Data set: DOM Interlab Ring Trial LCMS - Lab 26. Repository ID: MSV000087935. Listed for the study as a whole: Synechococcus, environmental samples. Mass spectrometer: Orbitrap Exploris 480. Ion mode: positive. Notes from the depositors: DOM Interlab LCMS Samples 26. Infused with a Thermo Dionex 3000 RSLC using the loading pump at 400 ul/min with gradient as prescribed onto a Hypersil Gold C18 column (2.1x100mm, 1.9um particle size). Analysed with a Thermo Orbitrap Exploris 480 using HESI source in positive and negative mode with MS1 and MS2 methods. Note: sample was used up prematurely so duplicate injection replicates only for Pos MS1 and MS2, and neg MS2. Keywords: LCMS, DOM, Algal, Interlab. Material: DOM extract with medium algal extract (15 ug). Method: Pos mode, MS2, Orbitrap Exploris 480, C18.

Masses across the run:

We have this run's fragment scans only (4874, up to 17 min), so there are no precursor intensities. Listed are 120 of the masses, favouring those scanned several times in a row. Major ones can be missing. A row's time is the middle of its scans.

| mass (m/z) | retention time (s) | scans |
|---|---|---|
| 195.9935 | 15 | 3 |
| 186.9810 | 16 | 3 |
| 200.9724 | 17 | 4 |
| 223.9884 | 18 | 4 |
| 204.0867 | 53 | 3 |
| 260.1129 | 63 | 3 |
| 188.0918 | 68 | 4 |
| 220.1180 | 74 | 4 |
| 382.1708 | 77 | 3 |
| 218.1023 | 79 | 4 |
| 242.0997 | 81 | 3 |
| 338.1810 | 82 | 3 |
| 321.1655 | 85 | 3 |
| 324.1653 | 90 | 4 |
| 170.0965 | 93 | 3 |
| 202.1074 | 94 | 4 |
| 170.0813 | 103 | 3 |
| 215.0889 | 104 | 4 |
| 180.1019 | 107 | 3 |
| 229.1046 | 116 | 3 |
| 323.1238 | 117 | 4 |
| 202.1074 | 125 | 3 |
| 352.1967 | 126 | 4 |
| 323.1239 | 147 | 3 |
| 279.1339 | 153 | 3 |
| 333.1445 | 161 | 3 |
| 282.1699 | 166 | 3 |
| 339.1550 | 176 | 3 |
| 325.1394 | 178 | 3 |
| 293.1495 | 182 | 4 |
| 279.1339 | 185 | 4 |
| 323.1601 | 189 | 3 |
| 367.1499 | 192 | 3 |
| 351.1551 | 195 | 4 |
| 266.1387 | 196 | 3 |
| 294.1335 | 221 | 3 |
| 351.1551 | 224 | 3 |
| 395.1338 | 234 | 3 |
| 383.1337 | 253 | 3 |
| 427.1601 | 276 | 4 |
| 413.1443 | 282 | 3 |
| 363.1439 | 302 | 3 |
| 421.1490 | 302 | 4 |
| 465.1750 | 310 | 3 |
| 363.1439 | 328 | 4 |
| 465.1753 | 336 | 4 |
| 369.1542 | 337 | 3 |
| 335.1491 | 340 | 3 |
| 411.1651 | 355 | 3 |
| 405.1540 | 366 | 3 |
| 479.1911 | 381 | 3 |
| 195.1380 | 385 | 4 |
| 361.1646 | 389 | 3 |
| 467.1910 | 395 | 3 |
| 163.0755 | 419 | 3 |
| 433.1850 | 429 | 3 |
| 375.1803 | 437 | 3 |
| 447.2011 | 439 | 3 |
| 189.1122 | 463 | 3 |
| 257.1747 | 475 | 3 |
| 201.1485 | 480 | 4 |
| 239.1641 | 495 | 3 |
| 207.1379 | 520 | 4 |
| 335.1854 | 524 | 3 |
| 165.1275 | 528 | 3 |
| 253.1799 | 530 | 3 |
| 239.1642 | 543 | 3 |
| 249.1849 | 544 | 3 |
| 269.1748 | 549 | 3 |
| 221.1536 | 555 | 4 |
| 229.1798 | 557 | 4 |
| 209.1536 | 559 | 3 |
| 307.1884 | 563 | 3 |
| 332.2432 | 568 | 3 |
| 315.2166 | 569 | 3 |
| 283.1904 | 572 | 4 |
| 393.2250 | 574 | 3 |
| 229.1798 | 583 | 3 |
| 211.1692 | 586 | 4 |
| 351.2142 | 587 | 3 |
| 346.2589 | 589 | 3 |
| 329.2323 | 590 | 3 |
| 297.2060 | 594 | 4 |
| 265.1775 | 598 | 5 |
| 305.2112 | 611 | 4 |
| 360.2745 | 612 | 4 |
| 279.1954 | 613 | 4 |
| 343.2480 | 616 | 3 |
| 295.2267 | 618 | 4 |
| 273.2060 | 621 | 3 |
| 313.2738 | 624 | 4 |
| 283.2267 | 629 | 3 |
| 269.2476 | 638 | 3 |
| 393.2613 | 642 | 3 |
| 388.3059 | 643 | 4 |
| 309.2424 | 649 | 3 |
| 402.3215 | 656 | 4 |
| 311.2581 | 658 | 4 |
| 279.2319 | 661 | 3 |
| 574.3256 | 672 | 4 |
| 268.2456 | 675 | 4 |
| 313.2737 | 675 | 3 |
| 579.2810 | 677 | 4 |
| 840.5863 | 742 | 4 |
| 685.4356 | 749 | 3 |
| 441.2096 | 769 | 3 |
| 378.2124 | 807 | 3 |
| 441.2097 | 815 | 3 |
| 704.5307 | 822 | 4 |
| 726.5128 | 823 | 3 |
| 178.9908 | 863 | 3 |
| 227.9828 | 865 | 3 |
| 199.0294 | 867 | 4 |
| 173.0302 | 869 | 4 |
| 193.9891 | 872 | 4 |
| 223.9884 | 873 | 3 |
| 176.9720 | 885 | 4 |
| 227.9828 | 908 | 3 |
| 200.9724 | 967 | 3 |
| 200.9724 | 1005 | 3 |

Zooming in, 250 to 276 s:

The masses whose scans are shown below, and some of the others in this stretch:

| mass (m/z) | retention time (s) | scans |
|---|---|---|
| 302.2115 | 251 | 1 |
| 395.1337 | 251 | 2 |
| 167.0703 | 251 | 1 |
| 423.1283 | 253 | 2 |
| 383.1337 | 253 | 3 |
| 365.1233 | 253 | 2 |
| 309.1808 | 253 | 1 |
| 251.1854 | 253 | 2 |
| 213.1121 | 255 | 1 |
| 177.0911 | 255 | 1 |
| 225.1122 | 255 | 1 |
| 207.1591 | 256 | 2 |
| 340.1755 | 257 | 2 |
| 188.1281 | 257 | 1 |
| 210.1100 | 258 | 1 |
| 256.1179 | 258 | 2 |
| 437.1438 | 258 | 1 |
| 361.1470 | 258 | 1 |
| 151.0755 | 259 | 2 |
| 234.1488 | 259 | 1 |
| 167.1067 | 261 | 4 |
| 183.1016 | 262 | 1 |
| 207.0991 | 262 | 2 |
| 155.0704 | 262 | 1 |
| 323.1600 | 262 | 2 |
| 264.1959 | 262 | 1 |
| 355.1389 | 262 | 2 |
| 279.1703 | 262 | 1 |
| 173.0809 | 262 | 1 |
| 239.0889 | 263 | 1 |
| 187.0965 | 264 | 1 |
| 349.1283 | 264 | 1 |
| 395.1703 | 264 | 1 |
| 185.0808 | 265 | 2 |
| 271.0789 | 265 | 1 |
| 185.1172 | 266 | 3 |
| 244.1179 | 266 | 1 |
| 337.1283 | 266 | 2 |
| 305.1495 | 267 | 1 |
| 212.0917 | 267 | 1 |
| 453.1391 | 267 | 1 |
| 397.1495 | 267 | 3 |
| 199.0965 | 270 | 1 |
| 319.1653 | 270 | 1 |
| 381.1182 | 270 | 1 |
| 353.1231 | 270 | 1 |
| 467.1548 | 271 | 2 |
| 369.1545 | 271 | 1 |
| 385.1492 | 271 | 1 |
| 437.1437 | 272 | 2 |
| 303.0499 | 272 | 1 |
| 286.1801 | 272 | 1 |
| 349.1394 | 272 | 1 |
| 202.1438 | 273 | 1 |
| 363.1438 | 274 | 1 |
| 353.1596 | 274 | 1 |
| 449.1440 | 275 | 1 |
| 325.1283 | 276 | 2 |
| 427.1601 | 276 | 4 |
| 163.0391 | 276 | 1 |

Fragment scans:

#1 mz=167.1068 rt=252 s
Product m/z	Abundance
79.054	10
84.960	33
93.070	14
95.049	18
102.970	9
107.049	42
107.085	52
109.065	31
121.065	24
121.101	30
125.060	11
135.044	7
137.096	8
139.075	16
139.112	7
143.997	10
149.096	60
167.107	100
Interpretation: Ion formula C10H15O2+; adduct and structure open.
Fragment ions:
- 79.054 C6H7+ (loss of C4H8O2)
- 93.070 C7H9+ (loss of C3H6O2)
- 95.049 C6H7O+ (loss of C4H8O)
- 107.049 C7H7O+ (loss of C3H8O)
- 107.085 C8H11+ (loss of C2H4O2)
- 109.065 C7H9O+ (loss of C3H6O)
- 121.065 C8H9O+ (loss of C2H6O)
- 121.101 C9H13+ (loss of CH2O2)
- 125.060 C7H9O2+ (loss of C3H6)
- 137.096 C9H13O+ (loss of CH2O)
- 139.075 C8H11O2+ (loss of C2H4)
- 139.112 C9H15O+ (loss of CO)
- 149.096 C10H13O+ (loss of H2O)
- 167.107 C10H15O2+ precursor

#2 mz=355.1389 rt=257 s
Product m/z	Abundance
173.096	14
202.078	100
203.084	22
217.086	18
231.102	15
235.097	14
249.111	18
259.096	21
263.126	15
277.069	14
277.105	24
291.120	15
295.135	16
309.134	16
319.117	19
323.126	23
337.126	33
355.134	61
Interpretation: Precursor loses 2 H2O to 319.117, CH2O2 to 309.134.

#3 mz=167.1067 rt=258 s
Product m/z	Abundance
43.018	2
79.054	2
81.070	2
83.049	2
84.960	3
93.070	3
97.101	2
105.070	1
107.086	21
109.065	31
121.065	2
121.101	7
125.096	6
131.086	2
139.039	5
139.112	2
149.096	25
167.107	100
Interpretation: Ion formula C10H15O2+; adduct and structure open.
Fragment ions:
- 43.018 C2H3O+
- 79.054 C6H7+ (loss of C4H8O2)
- 81.070 C6H9+ (loss of C4H6O2)
- 83.049 C5H7O+ (loss of C5H8O)
- 93.070 C7H9+ (loss of C3H6O2)
- 97.101 C7H13+ (loss of C3H2O2)
- 105.070 C8H9+ (loss of C2H6O2)
- 107.086 C8H11+ (loss of C2H4O2)
- 109.065 C7H9O+ (loss of C3H6O)
- 121.065 C8H9O+ (loss of C2H6O)
- 121.101 C9H13+ (loss of CH2O2)
- 125.096 C8H13O+ (loss of C2H2O)
- 131.086 C10H11+ (loss of 2 H2O)
- 139.112 C9H15O+ (loss of CO)
- 149.096 C10H13O+ (loss of H2O)
- 167.107 C10H15O2+ precursor

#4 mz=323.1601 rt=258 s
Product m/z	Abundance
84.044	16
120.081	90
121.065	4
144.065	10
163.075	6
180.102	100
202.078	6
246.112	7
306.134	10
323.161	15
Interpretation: Ion formula C16H23N2O5+; adduct and structure open. Likely class: Carboxylic acids and derivatives.
Fragment ions:
- 84.044 C4H6NO+
- 120.081 C8H10N+
- 121.065 C8H9O+
- 144.065 C6H10NO3+
- 163.075 C10H11O2+
- 180.102 C10H14NO2+
- 246.112 C14H16NO3+ (loss of C2H7NO2)
- 306.134 C16H20NO5+ (loss of NH3)
- 323.161 C16H23N2O5+ precursor

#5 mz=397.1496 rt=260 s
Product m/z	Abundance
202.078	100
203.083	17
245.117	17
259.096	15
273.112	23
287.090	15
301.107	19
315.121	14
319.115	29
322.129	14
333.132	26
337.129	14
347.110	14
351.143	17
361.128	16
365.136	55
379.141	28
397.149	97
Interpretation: Likely formula C19H24O9 ([M+H]+, ion C19H25O9+).
Fragment ions:
- 245.117 C15H17O3+
- 259.096 C15H15O4+
- 273.112 C16H17O4+
- 301.107 C17H17O5+
- 351.143 C18H23O7+ (loss of CH2O2)
- 361.128 C19H21O7+ (loss of 2 H2O)
- 397.149 C19H25O9+ precursor

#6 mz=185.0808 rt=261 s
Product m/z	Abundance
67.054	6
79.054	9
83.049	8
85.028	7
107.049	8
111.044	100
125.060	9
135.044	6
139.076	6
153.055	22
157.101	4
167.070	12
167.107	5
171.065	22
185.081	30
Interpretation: Ion formula C9H13O4+; adduct and structure open.
Fragment ions:
- 67.054 C5H7+
- 79.054 C6H7+
- 83.049 C5H7O+
- 85.028 C4H5O2+
- 107.049 C7H7O+ (loss of C2H6O3)
- 111.044 C6H7O2+ (loss of C3H6O2)
- 125.060 C7H9O2+ (loss of C2H4O2)
- 135.044 C8H7O2+
- 139.076 C8H11O2+ (loss of CH2O2)
- 153.055 C8H9O3+ (loss of CH4O)
- 167.070 C9H11O3+ (loss of H2O)
- 171.065 C8H11O4+ (loss of CH2)
- 185.081 C9H13O4+ precursor

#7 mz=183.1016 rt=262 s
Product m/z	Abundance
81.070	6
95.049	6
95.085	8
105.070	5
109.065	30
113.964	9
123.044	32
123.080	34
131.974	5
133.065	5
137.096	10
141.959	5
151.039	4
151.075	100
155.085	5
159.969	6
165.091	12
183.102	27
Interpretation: Ion formula C10H15O3+; adduct and structure open.
Fragment ions:
- 81.070 C6H9+
- 95.049 C6H7O+ (loss of C4H8O2)
- 95.085 C7H11+ (loss of C3H4O3)
- 105.070 C8H9+ (loss of C2H6O3)
- 109.065 C7H9O+ (loss of C3H6O2)
- 123.044 C7H7O2+ (loss of C3H8O)
- 123.080 C8H11O+ (loss of C2H4O2)
- 133.065 C9H9O+
- 137.096 C9H13O+ (loss of CH2O2)
- 151.075 C9H11O2+ (loss of CH4O)
- 165.091 C10H13O2+ (loss of H2O)
- 183.102 C10H15O3+ precursor

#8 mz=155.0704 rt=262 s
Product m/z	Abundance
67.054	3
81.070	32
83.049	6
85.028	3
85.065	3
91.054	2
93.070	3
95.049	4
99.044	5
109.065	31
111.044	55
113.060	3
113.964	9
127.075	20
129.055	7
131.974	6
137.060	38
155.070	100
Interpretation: Ion formula C8H11O3+; adduct and structure open.
Fragment ions:
- 67.054 C5H7+ (loss of C3H4O3)
- 81.070 C6H9+ (loss of C2H2O3)
- 83.049 C5H7O+ (loss of C3H4O2)
- 85.028 C4H5O2+ (loss of C4H6O)
- 85.065 C5H9O+ (loss of C3H2O2)
- 91.054 C7H7+ (loss of CH2O2 + H2O)
- 93.070 C7H9+ (loss of CH2O3)
- 95.049 C6H7O+ (loss of C2H4O2)
- 99.044 C5H7O2+ (loss of C3H4O)
- 109.065 C7H9O+ (loss of CH2O2)
- 111.044 C6H7O2+ (loss of C2H4O)
- 113.060 C6H9O2+ (loss of C2H2O)
- 127.075 C7H11O2+ (loss of CO)
- 129.055 C6H9O3+ (loss of C2H2)
- 137.060 C8H9O2+ (loss of H2O)
- 155.070 C8H11O3+ precursor

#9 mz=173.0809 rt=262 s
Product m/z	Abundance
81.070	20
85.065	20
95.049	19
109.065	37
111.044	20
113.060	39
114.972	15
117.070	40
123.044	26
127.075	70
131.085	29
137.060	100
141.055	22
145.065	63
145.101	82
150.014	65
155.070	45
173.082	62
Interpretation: Ion formula C8H13O4+; adduct and structure open.
Fragment ions:
- 81.070 C6H9+ (loss of C2H4O4)
- 85.065 C5H9O+ (loss of C3H4O3)
- 95.049 C6H7O+ (loss of C2H6O3)
- 109.065 C7H9O+ (loss of CH2O2 + H2O)
- 111.044 C6H7O2+ (loss of C2H6O2)
- 113.060 C6H9O2+ (loss of C2H4O2)
- 123.044 C7H7O2+
- 127.075 C7H11O2+ (loss of CH2O2)
- 137.060 C8H9O2+ (loss of 2 H2O)
- 141.055 C7H9O3+ (loss of CH4O)
- 155.070 C8H11O3+ (loss of H2O)
- 173.082 C8H13O4+ precursor

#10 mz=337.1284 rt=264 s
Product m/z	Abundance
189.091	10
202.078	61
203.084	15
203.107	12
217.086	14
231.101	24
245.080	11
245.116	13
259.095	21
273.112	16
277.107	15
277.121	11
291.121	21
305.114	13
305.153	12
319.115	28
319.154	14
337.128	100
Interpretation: Ion formula C17H21O7+; adduct and structure open.
Fragment ions:
- 189.091 C12H13O2+
- 203.107 C13H15O2+
- 217.086 C13H13O3+
- 231.101 C14H15O3+
- 259.095 C15H15O4+ (loss of C2H6O3)
- 273.112 C16H17O4+ (loss of CH2O2 + H2O)
- 277.107 C15H17O5+ (loss of C2H4O2)
- 337.128 C17H21O7+ precursor

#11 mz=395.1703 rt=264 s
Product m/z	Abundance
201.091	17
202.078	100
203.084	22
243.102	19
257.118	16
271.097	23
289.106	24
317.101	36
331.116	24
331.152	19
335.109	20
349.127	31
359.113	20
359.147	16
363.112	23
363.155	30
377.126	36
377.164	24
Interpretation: Likely formula C20H26O8 ([M+H]+, ion C20H27O8+).

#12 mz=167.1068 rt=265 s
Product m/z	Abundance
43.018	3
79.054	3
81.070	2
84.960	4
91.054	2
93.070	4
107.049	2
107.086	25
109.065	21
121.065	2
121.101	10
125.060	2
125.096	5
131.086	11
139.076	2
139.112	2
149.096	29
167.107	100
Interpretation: Ion formula C10H15O2+; adduct and structure open.
Fragment ions:
- 43.018 C2H3O+
- 79.054 C6H7+ (loss of C4H8O2)
- 81.070 C6H9+ (loss of C4H6O2)
- 91.054 C7H7+ (loss of C3H8O2)
- 93.070 C7H9+ (loss of C3H6O2)
- 107.049 C7H7O+ (loss of C3H8O)
- 107.086 C8H11+ (loss of C2H4O2)
- 109.065 C7H9O+ (loss of C3H6O)
- 121.065 C8H9O+ (loss of C2H6O)
- 121.101 C9H13+ (loss of CH2O2)
- 125.060 C7H9O2+ (loss of C3H6)
- 125.096 C8H13O+ (loss of C2H2O)
- 131.086 C10H11+ (loss of 2 H2O)
- 139.076 C8H11O2+ (loss of C2H4)
- 139.112 C9H15O+ (loss of CO)
- 149.096 C10H13O+ (loss of H2O)
- 167.107 C10H15O2+ precursor

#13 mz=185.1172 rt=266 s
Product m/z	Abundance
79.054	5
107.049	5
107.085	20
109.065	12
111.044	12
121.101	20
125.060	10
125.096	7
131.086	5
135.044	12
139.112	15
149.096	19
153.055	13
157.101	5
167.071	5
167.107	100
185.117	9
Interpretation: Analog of Loliolide (CC1(C)CC(O)CC2(C)OC(=O)C=C12); mass difference -12.0000, -C. Ion C10H17O3+, neutral C10H16O3. The link is tentative.
Fragment ions:
- 79.054 C6H7+
- 107.049 C7H7O+
- 107.085 C8H11+ (loss of C2H6O3)
- 109.065 C7H9O+ (loss of C3H8O2)
- 111.044 C6H7O2+ (loss of C4H10O)
- 121.101 C9H13+ (loss of CH2O2 + H2O)
- 125.060 C7H9O2+ (loss of C3H8O)
- 125.096 C8H13O+ (loss of C2H4O2)
- 131.086 C10H11+ (loss of 3 H2O)
- 139.112 C9H15O+ (loss of CH2O2)
- 149.096 C10H13O+ (loss of 2 H2O)
- 167.107 C10H15O2+ (loss of H2O)
- 185.117 C10H17O3+ precursor

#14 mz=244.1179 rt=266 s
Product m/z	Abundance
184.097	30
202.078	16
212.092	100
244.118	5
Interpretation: Likely formula C11H17NO5 ([M+H]+, ion C11H18NO5+). A better scan would help confirm this.
Fragment ions:
- 184.097 C9H14NO3+ (loss of C2H4O2)
- 212.092 C10H14NO4+ (loss of CH4O)
- 244.118 C11H18NO5+ precursor

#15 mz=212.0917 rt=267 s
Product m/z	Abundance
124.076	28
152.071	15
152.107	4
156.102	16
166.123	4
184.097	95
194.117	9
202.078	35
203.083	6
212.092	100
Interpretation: Ion formula C10H14NO4+; adduct and structure open.
Fragment ions:
- 124.076 C7H10NO+ (loss of C3H4O3)
- 152.071 C8H10NO2+ (loss of C2H4O2)
- 156.102 C8H14NO2+ (loss of C2O2)
- 184.097 C9H14NO3+ (loss of CO)
- 212.092 C10H14NO4+ precursor

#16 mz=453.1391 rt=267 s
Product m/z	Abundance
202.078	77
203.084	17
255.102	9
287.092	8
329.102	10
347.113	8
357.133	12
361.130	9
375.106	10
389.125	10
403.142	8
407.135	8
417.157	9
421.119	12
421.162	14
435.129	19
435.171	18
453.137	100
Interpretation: Tentative composition C21H25O11+.
Fragment ions:
- 255.102 C16H15O3+
- 287.092 C16H15O5+
- 329.102 C18H17O6+
- 347.113 C18H19O7+
- 357.133 C20H21O6+ (loss of CH4O5)
- 435.129 C21H23O10+ (loss of H2O)
- 453.137 C21H25O11+ precursor

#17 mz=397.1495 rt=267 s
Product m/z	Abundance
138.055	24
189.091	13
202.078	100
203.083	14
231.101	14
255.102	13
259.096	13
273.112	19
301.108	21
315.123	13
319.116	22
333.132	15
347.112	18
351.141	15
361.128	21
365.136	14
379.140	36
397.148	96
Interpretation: Likely formula C19H24O9 ([M+H]+, ion C19H25O9+).
Fragment ions:
- 189.091 C12H13O2+
- 231.101 C14H15O3+
- 255.102 C16H15O3+
- 259.096 C15H15O4+
- 273.112 C16H17O4+
- 301.108 C17H17O5+
- 315.123 C18H19O5+
- 347.112 C18H19O7+
- 361.128 C19H21O7+ (loss of 2 H2O)
- 397.148 C19H25O9+ precursor

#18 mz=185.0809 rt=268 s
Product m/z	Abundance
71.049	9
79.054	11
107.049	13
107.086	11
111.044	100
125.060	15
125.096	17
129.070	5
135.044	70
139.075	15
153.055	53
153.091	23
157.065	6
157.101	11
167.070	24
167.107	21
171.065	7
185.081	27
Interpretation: Ion formula C9H13O4+; adduct and structure open.
Fragment ions:
- 71.049 C4H7O+
- 79.054 C6H7+
- 107.049 C7H7O+ (loss of C2H6O3)
- 107.086 C8H11+ (loss of CH2O4)
- 111.044 C6H7O2+ (loss of C3H6O2)
- 125.060 C7H9O2+ (loss of C2H4O2)
- 135.044 C8H7O2+
- 139.075 C8H11O2+ (loss of CH2O2)
- 153.055 C8H9O3+ (loss of CH4O)
- 167.070 C9H11O3+ (loss of H2O)
- 171.065 C8H11O4+ (loss of CH2)
- 185.081 C9H13O4+ precursor

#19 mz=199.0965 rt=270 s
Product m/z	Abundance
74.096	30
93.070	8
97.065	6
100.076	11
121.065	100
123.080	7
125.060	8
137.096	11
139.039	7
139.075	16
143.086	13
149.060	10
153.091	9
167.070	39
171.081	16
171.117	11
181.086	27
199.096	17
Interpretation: Likely formula C10H14O4 ([M+H]+, ion C10H15O4+).
Fragment ions:
- 93.070 C7H9+
- 97.065 C6H9O+
- 121.065 C8H9O+ (loss of C2H6O3)
- 123.080 C8H11O+ (loss of C2H4O3)
- 125.060 C7H9O2+ (loss of C3H6O2)
- 137.096 C9H13O+ (loss of CH2O3)
- 139.039 C7H7O3+ (loss of C3H8O)
- 139.075 C8H11O2+ (loss of C2H4O2)
- 149.060 C9H9O2+
- 153.091 C9H13O2+ (loss of CH2O2)
- 167.070 C9H11O3+ (loss of CH4O)
- 181.086 C10H13O3+ (loss of H2O)
- 199.096 C10H15O4+ precursor

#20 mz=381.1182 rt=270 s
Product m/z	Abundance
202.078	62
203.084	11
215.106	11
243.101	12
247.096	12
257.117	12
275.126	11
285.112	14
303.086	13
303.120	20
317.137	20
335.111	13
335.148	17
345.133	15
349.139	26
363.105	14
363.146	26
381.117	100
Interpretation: No annotation.

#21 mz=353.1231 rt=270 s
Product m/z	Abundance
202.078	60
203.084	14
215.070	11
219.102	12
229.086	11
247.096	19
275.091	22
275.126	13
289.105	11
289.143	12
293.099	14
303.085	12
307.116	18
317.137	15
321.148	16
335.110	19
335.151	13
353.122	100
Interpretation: Likely formula C17H20O8 ([M+H]+, ion C17H21O8+).
Fragment ions:
- 215.070 C13H11O3+
- 219.102 C13H15O3+
- 229.086 C14H13O3+
- 247.096 C14H15O4+
- 275.091 C15H15O5+ (loss of C2H6O3)
- 353.122 C17H21O8+ precursor
Candidates for C17H20O8 [M+H]+, with the chance of each:
- Perenniporide d, CCc1c(OC)cc2c(c1O)C(=O)CC1(OC)OC(=O)C(O)CC21O 14%
- something else 86%

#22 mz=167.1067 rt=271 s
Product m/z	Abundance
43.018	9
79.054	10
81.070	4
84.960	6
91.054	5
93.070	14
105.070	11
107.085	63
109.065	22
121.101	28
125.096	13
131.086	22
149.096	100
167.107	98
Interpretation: Ion formula C10H15O2+; adduct and structure open. May be an in-source fragment.
Fragment ions:
- 43.018 C2H3O+
- 79.054 C6H7+ (loss of C4H8O2)
- 81.070 C6H9+ (loss of C4H6O2)
- 91.054 C7H7+ (loss of C3H8O2)
- 93.070 C7H9+ (loss of C3H6O2)
- 105.070 C8H9+ (loss of C2H6O2)
- 107.085 C8H11+ (loss of C2H4O2)
- 109.065 C7H9O+ (loss of C3H6O)
- 121.101 C9H13+ (loss of CH2O2)
- 125.096 C8H13O+ (loss of C2H2O)
- 131.086 C10H11+ (loss of 2 H2O)
- 149.096 C10H13O+ (loss of H2O)
- 167.107 C10H15O2+ precursor

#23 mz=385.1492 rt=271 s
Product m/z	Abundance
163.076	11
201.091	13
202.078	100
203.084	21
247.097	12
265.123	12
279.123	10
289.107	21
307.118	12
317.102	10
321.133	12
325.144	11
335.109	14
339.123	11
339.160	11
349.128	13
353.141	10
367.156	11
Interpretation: Tentative composition C18H25O9+.
Fragment ions:
- 163.076 C10H11O2+
- 201.091 C13H13O2+
- 247.097 C14H15O4+
- 279.123 C15H19O5+
- 289.107 C16H17O5+
- 307.118 C16H19O6+ (loss of C2H6O3)
- 317.102 C17H17O6+
- 321.133 C17H21O6+ (loss of CH2O2 + H2O)
- 349.128 C18H21O7+ (loss of 2 H2O)

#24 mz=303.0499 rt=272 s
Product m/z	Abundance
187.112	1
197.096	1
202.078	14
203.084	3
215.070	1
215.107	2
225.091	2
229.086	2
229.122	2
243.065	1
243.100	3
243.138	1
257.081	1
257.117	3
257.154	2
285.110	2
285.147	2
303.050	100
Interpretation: Unassigned.

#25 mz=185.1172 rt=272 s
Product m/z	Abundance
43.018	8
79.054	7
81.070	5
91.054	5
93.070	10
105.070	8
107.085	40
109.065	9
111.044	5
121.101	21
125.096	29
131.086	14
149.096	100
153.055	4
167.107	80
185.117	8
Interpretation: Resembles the [M+H]+ spectrum of Loliolide (CC1(C)CC(O)CC2(C)OC(=O)C=C12, m/z 197.1172); the precursor differs by -C. Ion C10H17O3+, neutral C10H16O3. The link is tentative.
Fragment ions:
- 79.054 C6H7+
- 81.070 C6H9+
- 91.054 C7H7+
- 93.070 C7H9+ (loss of C3H8O3)
- 105.070 C8H9+
- 107.085 C8H11+ (loss of C2H6O3)
- 109.065 C7H9O+ (loss of C3H8O2)
- 111.044 C6H7O2+ (loss of C4H10O)
- 121.101 C9H13+ (loss of CH2O2 + H2O)
- 125.096 C8H13O+ (loss of C2H4O2)
- 131.086 C10H11+ (loss of 3 H2O)
- 149.096 C10H13O+ (loss of 2 H2O)
- 167.107 C10H15O2+ (loss of H2O)
- 185.117 C10H17O3+ precursor

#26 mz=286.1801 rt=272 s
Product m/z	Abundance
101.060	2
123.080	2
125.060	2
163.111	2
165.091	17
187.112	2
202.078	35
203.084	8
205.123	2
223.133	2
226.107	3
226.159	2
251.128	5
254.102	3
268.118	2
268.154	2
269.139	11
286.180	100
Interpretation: Small ions: 165.091 C10H13O2+, 125.060 C7H9O2+.

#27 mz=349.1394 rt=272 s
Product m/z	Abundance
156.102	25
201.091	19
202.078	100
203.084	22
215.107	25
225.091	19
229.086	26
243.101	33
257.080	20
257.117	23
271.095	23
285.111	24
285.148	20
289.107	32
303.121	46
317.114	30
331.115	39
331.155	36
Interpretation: Precursor loses CH4O to 317.114. Small ions: 156.102 C8H14NO2+.

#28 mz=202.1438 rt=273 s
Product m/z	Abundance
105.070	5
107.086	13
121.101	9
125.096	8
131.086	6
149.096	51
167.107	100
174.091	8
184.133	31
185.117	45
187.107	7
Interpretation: Ion formula C10H20NO3+; adduct and structure open.
Fragment ions:
- 105.070 C8H9+
- 107.086 C8H11+
- 121.101 C9H13+
- 125.096 C8H13O+ (loss of C2H7NO2)
- 131.086 C10H11+
- 149.096 C10H13O+ (loss of 2 H2O + NH3)
- 167.107 C10H15O2+ (loss of H2O + NH3)
- 184.133 C10H18NO2+ (loss of H2O)
- 185.117 C10H17O3+ (loss of NH3)

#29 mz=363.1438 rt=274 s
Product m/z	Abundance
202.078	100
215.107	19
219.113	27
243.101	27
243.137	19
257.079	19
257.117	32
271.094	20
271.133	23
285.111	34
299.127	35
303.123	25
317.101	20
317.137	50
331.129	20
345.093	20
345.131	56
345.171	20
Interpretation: Precursor loses CH2O2 to 317.137, C2H6O to 317.101, C2H4O2 to 303.123, CH2O2 + H2O to 299.127.

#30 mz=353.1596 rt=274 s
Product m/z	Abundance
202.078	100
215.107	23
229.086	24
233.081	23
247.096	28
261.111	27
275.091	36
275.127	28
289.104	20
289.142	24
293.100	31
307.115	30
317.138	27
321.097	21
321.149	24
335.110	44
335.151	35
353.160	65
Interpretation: Likely formula C18H24O7 ([M+H]+, ion C18H25O7+).
Fragment ions:
- 215.107 C14H15O2+
- 233.081 C13H13O4+
- 247.096 C14H15O4+
- 275.091 C15H15O5+
- 275.127 C16H19O4+ (loss of C2H6O3)
- 289.142 C17H21O4+ (loss of CH2O2 + H2O)
- 317.138 C18H21O5+ (loss of 2 H2O)
- 353.160 C18H25O7+ precursor

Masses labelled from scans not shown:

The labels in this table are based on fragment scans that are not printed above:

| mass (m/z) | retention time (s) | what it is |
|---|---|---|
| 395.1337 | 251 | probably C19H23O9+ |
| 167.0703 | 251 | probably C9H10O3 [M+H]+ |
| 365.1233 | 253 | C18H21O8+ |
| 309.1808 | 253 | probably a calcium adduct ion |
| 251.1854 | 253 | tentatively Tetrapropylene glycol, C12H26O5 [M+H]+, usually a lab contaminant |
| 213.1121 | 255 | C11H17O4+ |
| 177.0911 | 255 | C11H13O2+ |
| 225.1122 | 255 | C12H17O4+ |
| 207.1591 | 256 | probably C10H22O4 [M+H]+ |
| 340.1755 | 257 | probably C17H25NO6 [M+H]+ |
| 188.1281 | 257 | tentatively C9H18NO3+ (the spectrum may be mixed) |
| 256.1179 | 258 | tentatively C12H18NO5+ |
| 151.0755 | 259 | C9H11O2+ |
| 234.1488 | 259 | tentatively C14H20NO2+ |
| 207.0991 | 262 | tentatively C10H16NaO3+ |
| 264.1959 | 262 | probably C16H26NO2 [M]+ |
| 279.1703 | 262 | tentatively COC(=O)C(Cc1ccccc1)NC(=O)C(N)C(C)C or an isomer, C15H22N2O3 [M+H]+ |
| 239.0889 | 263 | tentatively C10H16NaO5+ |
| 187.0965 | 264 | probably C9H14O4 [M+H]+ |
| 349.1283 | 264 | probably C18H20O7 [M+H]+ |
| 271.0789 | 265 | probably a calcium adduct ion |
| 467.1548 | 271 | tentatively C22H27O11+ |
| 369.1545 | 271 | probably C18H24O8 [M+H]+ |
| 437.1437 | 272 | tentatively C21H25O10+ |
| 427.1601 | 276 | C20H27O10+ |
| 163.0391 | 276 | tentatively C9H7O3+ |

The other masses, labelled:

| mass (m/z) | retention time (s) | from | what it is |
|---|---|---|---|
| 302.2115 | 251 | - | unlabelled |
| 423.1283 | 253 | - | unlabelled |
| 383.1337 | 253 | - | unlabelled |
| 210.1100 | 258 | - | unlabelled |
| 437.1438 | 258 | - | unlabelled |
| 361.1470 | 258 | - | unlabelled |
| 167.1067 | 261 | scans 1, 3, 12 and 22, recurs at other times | C10H15O2+ (perhaps background, or a peak's tail) |
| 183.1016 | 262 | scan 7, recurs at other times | C10H15O3+ (perhaps background, or a peak's tail) |
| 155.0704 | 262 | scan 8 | C8H11O3+ |
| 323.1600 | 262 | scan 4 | C16H23N2O5+ |
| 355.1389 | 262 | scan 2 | unlabelled |
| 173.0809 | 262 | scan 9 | C8H13O4+ |
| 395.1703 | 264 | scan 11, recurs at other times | probably C20H26O8 [M+H]+ (perhaps background, or a peak's tail) |
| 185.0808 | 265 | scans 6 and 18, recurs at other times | C9H13O4+ (perhaps background, or a peak's tail) |
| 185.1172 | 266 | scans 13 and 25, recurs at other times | probably C10H16O3 [M+H]+ (perhaps background, or a peak's tail) |
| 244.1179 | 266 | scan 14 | probably C11H17NO5 [M+H]+ |
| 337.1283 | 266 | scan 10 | C17H21O7+ |
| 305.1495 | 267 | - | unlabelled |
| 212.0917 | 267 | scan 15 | C10H14NO4+ |
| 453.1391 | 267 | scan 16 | tentatively C21H25O11+ |
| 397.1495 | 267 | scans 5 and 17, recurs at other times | probably C19H24O9 [M+H]+ (perhaps background, or a peak's tail) |
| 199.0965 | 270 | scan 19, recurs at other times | probably C10H14O4 [M+H]+ (perhaps background, or a peak's tail) |
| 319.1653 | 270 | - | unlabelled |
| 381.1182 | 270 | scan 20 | unlabelled |
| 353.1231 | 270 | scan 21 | probably C17H20O8 [M+H]+ |
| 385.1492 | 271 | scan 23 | tentatively C18H25O9+ |
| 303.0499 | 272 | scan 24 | unlabelled |
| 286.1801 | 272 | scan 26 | unlabelled |
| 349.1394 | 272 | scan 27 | unlabelled |
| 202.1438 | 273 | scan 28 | C10H20NO3+ |
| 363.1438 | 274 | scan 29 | unlabelled |
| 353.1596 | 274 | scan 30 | probably C18H24O7 [M+H]+ |
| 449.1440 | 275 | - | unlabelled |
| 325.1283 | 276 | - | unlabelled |